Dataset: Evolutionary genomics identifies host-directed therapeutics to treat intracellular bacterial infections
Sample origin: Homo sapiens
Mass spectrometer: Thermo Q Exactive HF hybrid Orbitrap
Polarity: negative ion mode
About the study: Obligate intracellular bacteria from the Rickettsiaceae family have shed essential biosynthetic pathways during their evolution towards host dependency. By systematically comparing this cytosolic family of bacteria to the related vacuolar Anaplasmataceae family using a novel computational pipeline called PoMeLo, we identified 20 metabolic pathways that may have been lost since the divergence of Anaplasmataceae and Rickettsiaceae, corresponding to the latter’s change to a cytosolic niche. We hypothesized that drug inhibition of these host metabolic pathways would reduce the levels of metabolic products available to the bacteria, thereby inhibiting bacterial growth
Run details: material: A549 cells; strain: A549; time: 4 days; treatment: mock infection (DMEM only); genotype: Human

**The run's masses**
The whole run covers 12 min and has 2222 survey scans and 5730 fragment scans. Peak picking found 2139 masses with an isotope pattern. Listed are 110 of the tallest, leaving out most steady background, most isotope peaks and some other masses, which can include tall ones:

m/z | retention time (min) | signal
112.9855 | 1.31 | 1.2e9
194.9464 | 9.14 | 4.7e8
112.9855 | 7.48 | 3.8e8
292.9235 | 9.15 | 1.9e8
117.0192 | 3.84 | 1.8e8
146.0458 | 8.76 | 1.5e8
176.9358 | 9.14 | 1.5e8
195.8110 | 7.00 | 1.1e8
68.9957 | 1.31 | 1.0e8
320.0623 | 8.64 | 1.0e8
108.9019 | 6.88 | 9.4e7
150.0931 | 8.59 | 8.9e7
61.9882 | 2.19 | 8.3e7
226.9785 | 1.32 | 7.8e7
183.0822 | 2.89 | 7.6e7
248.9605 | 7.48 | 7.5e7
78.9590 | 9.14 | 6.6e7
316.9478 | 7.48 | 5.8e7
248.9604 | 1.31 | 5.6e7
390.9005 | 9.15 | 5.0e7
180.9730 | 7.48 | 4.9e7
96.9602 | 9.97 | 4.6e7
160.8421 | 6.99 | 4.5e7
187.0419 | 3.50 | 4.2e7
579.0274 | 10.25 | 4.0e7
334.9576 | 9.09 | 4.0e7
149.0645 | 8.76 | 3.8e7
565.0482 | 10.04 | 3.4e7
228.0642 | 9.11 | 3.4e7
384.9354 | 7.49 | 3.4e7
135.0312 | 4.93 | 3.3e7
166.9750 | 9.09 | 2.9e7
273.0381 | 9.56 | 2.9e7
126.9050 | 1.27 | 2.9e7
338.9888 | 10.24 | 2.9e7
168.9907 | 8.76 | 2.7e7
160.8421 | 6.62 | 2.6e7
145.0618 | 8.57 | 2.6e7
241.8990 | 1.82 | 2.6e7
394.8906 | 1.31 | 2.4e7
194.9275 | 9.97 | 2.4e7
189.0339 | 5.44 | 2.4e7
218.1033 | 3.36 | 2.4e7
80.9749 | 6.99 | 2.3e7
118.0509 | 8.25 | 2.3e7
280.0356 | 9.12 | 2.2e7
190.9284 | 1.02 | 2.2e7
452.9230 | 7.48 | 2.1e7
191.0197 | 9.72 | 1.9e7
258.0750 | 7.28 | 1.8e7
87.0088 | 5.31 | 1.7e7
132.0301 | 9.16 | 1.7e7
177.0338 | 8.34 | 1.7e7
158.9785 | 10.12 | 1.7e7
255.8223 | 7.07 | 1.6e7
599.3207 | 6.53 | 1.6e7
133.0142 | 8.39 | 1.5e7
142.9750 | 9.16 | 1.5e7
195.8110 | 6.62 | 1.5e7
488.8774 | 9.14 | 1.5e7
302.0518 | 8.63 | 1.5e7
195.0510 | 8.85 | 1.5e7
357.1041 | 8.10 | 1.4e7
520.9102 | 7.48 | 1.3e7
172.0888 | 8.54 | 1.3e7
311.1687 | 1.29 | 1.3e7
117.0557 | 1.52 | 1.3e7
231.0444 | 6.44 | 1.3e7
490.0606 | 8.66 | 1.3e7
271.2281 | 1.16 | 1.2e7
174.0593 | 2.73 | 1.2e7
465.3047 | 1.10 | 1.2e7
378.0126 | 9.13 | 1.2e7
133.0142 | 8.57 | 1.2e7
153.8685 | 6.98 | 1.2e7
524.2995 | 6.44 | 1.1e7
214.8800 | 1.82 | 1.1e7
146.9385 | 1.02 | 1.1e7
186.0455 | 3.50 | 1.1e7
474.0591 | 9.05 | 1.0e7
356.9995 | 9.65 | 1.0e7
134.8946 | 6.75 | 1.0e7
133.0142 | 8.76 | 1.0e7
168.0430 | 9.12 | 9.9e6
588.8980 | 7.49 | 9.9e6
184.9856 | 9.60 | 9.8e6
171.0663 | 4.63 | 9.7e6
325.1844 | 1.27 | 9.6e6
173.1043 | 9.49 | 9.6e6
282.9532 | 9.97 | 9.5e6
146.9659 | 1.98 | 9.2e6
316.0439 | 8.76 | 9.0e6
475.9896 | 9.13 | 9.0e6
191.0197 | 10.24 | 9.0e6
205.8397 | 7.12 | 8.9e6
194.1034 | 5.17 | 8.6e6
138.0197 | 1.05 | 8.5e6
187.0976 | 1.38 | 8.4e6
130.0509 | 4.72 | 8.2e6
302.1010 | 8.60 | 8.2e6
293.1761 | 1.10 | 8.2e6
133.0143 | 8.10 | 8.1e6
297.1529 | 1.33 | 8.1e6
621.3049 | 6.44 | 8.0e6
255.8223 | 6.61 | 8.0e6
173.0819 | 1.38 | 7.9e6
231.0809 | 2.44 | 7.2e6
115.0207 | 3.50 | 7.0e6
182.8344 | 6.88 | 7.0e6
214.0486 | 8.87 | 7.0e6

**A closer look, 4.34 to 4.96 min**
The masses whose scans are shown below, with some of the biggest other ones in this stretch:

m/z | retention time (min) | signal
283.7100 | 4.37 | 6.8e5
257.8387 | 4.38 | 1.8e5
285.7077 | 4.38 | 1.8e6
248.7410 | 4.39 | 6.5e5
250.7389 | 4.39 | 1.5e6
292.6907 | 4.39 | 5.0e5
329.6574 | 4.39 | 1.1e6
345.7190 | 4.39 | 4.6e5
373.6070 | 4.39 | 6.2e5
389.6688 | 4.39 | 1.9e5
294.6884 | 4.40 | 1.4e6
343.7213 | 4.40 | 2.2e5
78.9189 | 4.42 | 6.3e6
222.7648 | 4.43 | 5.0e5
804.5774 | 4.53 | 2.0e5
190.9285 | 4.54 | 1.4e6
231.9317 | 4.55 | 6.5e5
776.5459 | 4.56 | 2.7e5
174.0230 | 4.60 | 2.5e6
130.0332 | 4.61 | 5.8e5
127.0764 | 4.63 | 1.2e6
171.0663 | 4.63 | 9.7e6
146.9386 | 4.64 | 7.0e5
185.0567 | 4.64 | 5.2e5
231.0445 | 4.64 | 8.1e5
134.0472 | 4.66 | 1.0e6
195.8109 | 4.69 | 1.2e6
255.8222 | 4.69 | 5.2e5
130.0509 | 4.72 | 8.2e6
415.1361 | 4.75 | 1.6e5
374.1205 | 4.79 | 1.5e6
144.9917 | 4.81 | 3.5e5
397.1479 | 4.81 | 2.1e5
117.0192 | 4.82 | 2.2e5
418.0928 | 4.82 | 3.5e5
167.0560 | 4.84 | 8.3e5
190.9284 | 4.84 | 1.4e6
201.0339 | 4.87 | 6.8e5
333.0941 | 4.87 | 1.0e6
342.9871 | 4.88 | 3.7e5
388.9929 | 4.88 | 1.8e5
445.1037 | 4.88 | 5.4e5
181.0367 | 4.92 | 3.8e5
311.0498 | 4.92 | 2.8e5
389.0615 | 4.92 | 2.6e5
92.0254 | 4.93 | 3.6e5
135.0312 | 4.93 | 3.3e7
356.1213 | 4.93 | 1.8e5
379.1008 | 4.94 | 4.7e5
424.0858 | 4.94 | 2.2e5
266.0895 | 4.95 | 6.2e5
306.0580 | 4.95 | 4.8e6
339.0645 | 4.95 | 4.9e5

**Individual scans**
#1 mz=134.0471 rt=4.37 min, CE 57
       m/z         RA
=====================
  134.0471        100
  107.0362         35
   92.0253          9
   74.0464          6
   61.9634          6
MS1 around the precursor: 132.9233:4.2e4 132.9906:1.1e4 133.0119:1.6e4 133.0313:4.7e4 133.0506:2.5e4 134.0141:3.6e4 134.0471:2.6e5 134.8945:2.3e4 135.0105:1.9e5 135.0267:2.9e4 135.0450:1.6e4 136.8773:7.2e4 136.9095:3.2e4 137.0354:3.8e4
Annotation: [M-H]- of C5H5N5, probably Adenine, Nc1nc[nH]c2ncnc1-2. Estimated probability 0.74.
Peak assignments: 92.0253 C4H2N3- (loss of CH2N2); 107.0362 C4H3N4- (loss of HCN); 134.0471 C5H4N5- (precursor)
Chance of each structure for C5H5N5 [M-H]-: Adenine, Nc1nc[nH]c2ncnc1-2: 0.74; not listed: 0.26

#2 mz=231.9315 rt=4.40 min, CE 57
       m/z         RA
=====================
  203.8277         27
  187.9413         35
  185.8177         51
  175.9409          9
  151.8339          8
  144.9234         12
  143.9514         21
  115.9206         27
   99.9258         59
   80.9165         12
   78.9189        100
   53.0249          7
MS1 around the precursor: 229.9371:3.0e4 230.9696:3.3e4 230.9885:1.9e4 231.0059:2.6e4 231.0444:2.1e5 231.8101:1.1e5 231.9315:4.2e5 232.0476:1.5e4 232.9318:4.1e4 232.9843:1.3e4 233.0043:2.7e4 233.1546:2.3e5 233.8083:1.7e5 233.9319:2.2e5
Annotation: Likely inorganic or metal-containing ion. Estimated probability 0.80.

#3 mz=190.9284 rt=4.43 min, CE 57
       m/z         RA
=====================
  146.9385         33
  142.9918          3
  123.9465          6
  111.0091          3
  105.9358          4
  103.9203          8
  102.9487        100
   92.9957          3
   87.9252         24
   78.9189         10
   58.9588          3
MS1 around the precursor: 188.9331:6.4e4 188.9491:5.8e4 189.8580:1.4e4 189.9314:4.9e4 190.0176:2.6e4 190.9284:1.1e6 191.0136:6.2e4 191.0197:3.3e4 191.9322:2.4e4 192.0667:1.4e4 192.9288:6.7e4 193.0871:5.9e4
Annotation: Likely inorganic or metal-containing ion. Estimated probability 0.80.

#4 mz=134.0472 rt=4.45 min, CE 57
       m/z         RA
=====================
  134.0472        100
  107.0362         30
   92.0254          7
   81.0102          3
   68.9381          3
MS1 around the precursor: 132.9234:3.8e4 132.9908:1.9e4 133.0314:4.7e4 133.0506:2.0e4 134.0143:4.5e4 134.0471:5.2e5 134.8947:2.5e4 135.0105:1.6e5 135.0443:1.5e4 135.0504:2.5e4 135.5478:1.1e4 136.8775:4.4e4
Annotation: [M-H]- of C5H5N5, probably Adenine, Nc1nc[nH]c2ncnc1-2. Estimated probability 0.85.
Peak assignments: 92.0254 C4H2N3- (loss of CH2N2); 107.0362 C4H3N4- (loss of HCN); 134.0472 C5H4N5- (precursor)
Chance of each structure for C5H5N5 [M-H]-: Adenine, Nc1nc[nH]c2ncnc1-2: 0.85; 1H-Pyrazolo[3,4-d]pyrimidin-4-amine, Nc1ncnc2[nH]ncc12: 0.04; not listed: 0.11

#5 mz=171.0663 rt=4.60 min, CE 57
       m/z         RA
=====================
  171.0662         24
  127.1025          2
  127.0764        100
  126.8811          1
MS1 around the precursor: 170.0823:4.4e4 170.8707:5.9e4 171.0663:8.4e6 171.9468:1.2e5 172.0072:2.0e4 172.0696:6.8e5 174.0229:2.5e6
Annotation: C8H11O4-; most likely C8H12O4 as [M-H]-. No structure assigned. Estimated probability 0.99.
Peak assignments: 127.0764 C7H11O2- (loss of CO2); 171.0662 C8H11O4- (precursor)

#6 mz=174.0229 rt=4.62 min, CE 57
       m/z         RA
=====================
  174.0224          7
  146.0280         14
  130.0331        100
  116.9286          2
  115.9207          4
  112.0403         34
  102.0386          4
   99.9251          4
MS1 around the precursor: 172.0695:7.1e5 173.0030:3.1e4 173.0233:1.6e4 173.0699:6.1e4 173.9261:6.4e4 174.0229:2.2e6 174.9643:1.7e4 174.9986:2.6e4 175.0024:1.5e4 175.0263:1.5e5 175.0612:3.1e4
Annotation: C6H8NO3S-; most likely C6H9NO3S as [M-H]-. No structure assigned. Estimated probability 0.91. Class: Carboxylic acids and derivatives.
Peak assignments: 102.0386 C4H8NS- (loss of C2O3); 112.0403 C5H6NO2- (loss of CH2OS); 130.0331 C5H8NOS- (loss of CO2); 146.0280 C5H8NO2S- (loss of CO); 174.0224 C6H8NO3S- (precursor)
Chance of each structure for C6H9NO3S [M-H]-: 3-formamidothiolane-3-carboxylic acid, O=CNC1(C(=O)O)CCSC1: 0.23; 5-methyl-6-oxothiomorpholine-3-carboxylic acid, CC1NC(C(=O)O)CSC1=O: 0.04; O=CN1CC(S)CC1C(=O)O (in silico): 0.03; not listed: 0.70

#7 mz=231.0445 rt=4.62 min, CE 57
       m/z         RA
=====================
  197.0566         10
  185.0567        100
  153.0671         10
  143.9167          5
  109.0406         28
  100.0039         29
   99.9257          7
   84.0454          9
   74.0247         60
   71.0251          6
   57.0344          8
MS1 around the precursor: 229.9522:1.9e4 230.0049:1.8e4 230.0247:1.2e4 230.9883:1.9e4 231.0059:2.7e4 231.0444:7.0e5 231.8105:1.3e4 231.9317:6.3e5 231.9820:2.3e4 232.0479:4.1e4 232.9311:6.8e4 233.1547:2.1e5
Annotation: C8H11N2O4S-; most likely C8H12N2O4S as [M-H]-. No structure assigned. Estimated probability 0.99. Class: Carboxylic acids and derivatives.
Peak assignments: 57.0344 C3H5O-; 71.0251 C2H3N2O-; 74.0247 C2H4NO2-; 84.0454 C4H6NO-; 100.0039 C3H2NO3-; 109.0406 C5H5N2O-; 153.0671 C7H9N2O2- (loss of CH2O2S); 185.0567 C7H9N2O4- (loss of CH2S); 197.0566 C8H9N2O4- (loss of H2S)
Chance of each structure for C8H12N2O4S [M-H]-: 2-[(3-acetyl-1,3-thiazolidine-4-carbonyl)amino]acetic acid, CC(=O)N1CSCC1C(=O)NCC(=O)O: 0.34; not listed: 0.66

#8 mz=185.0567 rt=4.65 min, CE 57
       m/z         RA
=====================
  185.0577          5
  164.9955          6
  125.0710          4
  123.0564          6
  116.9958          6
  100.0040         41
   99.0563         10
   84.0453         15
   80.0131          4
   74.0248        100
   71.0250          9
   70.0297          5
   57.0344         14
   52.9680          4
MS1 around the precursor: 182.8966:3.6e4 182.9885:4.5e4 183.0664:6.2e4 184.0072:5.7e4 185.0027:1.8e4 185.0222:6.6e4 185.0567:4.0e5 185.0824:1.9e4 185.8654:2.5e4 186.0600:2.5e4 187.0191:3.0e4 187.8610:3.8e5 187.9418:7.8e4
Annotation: Elutes with scan 7, whose fragments include this mass, so it may be a piece broken off in the ion source. Without that clue: Ion formula C7H9N2O4-; adduct and structure open. Estimated probability 1.00. Class: Carboxylic acids and derivatives. May be an in-source fragment.
Peak assignments: 57.0344 C3H5O-; 70.0297 C3H4NO-; 71.0250 C2H3N2O-; 74.0248 C2H4NO2-; 84.0453 C4H6NO-; 99.0563 C4H7N2O- (loss of C3H2O3); 100.0040 C3H2NO3- (loss of C4H7NO); 123.0564 C6H7N2O- (loss of CH2O3); 185.0577 C7H9N2O4- (precursor)

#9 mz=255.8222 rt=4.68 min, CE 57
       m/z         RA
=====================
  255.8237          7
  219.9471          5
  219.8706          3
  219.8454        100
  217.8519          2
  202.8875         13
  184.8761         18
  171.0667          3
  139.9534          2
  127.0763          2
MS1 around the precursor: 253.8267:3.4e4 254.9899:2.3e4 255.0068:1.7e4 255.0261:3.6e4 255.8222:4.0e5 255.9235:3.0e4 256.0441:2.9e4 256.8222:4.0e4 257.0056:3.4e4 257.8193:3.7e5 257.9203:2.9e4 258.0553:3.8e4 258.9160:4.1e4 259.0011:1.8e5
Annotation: Likely inorganic or metal-containing ion. Estimated probability 0.80.

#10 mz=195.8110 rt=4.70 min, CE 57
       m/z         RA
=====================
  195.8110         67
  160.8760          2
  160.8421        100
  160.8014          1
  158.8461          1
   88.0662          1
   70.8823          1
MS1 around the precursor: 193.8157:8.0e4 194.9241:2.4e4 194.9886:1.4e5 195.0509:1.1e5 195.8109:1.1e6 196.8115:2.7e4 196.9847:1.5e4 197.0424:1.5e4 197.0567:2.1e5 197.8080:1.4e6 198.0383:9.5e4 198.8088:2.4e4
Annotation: Likely inorganic or metal-containing ion. A better scan would help confirm this. Estimated probability 0.78.

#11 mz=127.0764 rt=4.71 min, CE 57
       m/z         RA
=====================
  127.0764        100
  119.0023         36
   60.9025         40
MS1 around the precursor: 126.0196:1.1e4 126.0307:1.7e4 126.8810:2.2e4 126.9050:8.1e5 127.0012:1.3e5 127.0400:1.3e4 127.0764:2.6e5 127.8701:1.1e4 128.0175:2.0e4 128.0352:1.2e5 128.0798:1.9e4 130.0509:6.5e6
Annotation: Elutes with scan 5, which has this ion among its fragments, so it may be a piece broken off in the ion source. Going by this scan only: Ion formula probably C7H11O2-. A better scan would help confirm this. The spectrum may be mixed.

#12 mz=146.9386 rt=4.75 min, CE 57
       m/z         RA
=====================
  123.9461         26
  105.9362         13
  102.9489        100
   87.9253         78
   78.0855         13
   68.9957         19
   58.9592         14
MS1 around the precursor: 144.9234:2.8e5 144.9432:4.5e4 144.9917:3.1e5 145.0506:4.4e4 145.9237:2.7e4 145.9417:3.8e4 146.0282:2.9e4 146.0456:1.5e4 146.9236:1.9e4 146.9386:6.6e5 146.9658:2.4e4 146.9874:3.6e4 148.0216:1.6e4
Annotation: Probably not a sample metabolite as such: iron adduct ion, FeC2H3O4-. Estimated probability 0.96.

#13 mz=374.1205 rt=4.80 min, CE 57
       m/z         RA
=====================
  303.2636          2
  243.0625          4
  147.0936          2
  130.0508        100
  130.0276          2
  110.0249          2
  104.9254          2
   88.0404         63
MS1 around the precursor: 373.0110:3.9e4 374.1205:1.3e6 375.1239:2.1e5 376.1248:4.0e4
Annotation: Formula only (level 4): C14H21N3O9, [M-H]-.
Peak assignments: 88.0404 C3H6NO2-; 130.0508 C5H8NO3-

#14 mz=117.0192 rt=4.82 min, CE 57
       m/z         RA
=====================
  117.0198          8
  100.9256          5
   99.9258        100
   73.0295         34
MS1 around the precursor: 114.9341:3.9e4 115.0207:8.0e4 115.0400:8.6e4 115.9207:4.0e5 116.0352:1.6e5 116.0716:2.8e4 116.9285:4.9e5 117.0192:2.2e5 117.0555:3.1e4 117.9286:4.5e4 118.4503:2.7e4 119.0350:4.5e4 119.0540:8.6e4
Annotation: C4H5O4-; most likely C4H6O4 as [M-H]-. No structure assigned. The spectrum may be mixed.

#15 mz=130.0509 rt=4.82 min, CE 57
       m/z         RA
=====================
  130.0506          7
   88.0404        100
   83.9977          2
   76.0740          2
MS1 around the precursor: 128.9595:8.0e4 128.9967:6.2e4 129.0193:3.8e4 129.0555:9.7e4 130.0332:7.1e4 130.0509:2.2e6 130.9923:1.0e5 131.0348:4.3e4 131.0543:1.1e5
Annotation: Ion formula C5H8NO3-; adduct and structure open. Estimated probability 1.00.
Peak assignments: 88.0404 C3H6NO2- (loss of C2H2O); 130.0506 C5H8NO3- (precursor)

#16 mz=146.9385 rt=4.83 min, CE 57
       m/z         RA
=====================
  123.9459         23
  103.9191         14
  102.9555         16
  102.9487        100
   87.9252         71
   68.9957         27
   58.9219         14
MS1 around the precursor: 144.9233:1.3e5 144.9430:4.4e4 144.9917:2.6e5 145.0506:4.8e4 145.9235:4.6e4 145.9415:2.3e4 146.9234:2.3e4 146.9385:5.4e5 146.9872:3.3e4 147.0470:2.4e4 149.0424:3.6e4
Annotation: Probably not a sample metabolite as such: iron adduct ion, FeC2H3O4-. A better scan would help confirm this. Estimated probability 0.94.

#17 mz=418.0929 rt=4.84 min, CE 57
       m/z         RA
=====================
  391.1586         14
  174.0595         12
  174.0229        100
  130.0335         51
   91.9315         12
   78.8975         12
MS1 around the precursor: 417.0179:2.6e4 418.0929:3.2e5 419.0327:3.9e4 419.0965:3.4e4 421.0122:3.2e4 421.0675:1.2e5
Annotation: Tentative formulas, best first: C15H20N3O9S- 0.58. Top candidate: [M-H]- of C15H21N3O9S. Under C15H20N3O9S-: peaks explained: 174.0595 C7H12NO2S-, 174.0229 C6H8NO3S-, 130.0335 C5H8NOS-. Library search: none.

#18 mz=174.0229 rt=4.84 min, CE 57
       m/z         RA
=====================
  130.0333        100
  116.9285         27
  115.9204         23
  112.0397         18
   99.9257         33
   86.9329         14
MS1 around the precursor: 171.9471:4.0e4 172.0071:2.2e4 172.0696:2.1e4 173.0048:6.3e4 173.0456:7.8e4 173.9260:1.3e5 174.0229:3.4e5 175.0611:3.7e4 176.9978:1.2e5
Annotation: Ion formula probably C6H8NO3S-. Estimated probability 0.70.
Peak assignments: 112.0397 C5H6NO2- (loss of CH2OS); 130.0333 C5H8NOS- (loss of CO2)
Chance of each structure for C6H9NO3S [M-H]-: 2-[(2-oxothiolan-3-yl)amino]acetic acid, O=C(O)CNC1CCSC1=O: 0.15; 1-sulfanylcarbonylpyrrolidine-2-carboxylic acid, O=C(O)C1CCCN1C(=O)S: 0.07; 4-oxo-4-(2-sulfanylethylamino)but-2-enoic acid, O=C(O)C=CC(=O)NCCS: 0.05; 6-methyl-5-oxothiomorpholine-3-carboxylic acid, CC1SCC(C(=O)O)NC1=O: 0.03; CC1(C)SC(C(=O)O)NC1=O (in silico): 0.03; not listed: 0.67

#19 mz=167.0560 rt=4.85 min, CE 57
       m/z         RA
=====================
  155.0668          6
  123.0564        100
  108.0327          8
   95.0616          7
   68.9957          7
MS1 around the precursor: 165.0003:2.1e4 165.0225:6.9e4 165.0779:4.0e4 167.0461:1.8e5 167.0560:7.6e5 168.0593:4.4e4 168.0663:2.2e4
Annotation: No formula scored well. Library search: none.

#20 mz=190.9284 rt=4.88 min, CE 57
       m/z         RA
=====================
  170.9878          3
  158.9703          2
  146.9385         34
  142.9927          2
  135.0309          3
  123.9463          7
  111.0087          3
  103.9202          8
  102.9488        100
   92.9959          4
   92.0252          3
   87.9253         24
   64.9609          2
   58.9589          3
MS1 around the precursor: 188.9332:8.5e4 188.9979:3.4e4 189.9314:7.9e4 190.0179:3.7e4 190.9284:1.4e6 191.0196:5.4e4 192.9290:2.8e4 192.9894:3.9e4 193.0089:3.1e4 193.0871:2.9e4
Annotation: Likely inorganic or metal-containing ion. Estimated probability 0.80.

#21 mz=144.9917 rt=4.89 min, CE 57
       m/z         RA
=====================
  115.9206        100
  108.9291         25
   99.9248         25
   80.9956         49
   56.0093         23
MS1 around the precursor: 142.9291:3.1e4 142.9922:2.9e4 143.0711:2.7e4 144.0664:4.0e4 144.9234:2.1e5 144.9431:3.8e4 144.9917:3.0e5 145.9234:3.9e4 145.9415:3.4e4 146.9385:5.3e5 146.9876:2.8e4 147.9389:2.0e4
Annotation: Ion formula probably C3HF4O2-. Much of the strong signal is not assigned to this ion.

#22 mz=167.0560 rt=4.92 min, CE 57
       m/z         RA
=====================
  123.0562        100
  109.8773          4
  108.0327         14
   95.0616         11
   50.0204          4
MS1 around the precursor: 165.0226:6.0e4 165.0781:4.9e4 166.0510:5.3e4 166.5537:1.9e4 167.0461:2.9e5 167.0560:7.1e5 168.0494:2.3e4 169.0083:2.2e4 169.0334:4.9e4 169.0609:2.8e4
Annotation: No formula scored well. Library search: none.

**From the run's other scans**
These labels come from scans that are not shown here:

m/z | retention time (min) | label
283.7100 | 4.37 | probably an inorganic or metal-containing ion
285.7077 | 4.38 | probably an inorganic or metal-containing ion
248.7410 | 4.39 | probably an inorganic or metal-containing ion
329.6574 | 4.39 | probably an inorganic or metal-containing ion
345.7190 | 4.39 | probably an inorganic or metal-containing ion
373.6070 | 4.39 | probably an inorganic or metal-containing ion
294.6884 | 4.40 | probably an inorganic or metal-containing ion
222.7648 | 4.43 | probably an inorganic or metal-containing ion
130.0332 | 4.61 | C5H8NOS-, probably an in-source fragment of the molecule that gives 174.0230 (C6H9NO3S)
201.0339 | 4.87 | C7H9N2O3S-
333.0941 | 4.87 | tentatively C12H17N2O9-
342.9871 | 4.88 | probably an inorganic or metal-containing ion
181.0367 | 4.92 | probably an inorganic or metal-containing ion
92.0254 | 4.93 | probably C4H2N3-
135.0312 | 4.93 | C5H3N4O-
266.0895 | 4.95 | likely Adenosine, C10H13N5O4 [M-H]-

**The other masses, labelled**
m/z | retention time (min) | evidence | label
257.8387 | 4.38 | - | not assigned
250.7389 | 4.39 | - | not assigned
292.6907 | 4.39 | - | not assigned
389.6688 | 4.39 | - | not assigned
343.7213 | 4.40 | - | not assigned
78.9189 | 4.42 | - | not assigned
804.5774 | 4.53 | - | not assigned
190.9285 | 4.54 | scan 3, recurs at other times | probably an inorganic or metal-containing ion (perhaps background, or a peak's tail)
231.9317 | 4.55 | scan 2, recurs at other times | probably an inorganic or metal-containing ion (perhaps background, or a peak's tail)
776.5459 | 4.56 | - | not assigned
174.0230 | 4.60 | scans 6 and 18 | probably C6H9NO3S [M-H]-
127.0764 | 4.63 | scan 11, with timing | C7H11O2-, probably an in-source fragment of the molecule that gives 171.0663 (C8H12O4)
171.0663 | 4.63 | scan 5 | probably C8H12O4 [M-H]-
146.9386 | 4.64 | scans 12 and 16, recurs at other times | probably an iron adduct ion (perhaps background, or a peak's tail)
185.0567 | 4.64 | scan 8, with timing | C7H9N2O4-, probably an in-source fragment of the molecule that gives 231.0445 (C8H12N2O4S)
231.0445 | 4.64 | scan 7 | probably C8H12N2O4S [M-H]-
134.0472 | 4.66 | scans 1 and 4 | likely Adenine, C5H5N5 [M-H]-
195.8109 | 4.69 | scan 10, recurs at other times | probably an inorganic or metal-containing ion (perhaps background, or a peak's tail)
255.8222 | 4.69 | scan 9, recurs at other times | probably an inorganic or metal-containing ion (perhaps background, or a peak's tail)
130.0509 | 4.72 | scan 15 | C5H8NO3-
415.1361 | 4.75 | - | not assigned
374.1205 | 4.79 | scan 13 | probably C14H21N3O9 [M-H]-
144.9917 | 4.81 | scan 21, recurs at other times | tentatively C3HF4O2- (the spectrum may be mixed) (perhaps background, or a peak's tail)
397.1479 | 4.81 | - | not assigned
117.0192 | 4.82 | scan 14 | probably C4H6O4 [M-H]- (the spectrum may be mixed)
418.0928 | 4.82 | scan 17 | not assigned
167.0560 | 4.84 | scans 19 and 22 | not assigned
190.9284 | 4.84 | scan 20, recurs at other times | probably an inorganic or metal-containing ion (perhaps background, or a peak's tail)
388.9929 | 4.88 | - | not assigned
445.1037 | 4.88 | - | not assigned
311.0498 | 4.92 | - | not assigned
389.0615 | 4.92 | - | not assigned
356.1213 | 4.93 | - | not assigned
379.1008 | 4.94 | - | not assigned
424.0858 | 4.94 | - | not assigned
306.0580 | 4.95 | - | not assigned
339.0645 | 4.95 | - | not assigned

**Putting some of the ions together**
- At 4.60 min, 2 masses probably come from one molecule, C6H9NO3S: 174.0230 [M-H]- and 130.0332 fragment.
- At 4.63 min, 2 masses probably come from one molecule, C8H12O4: 171.0663 [M-H]- and 127.0764 fragment.
- At 4.64 min, 2 masses probably come from one molecule, C8H12N2O4S: 231.0445 [M-H]- and 185.0567 fragment.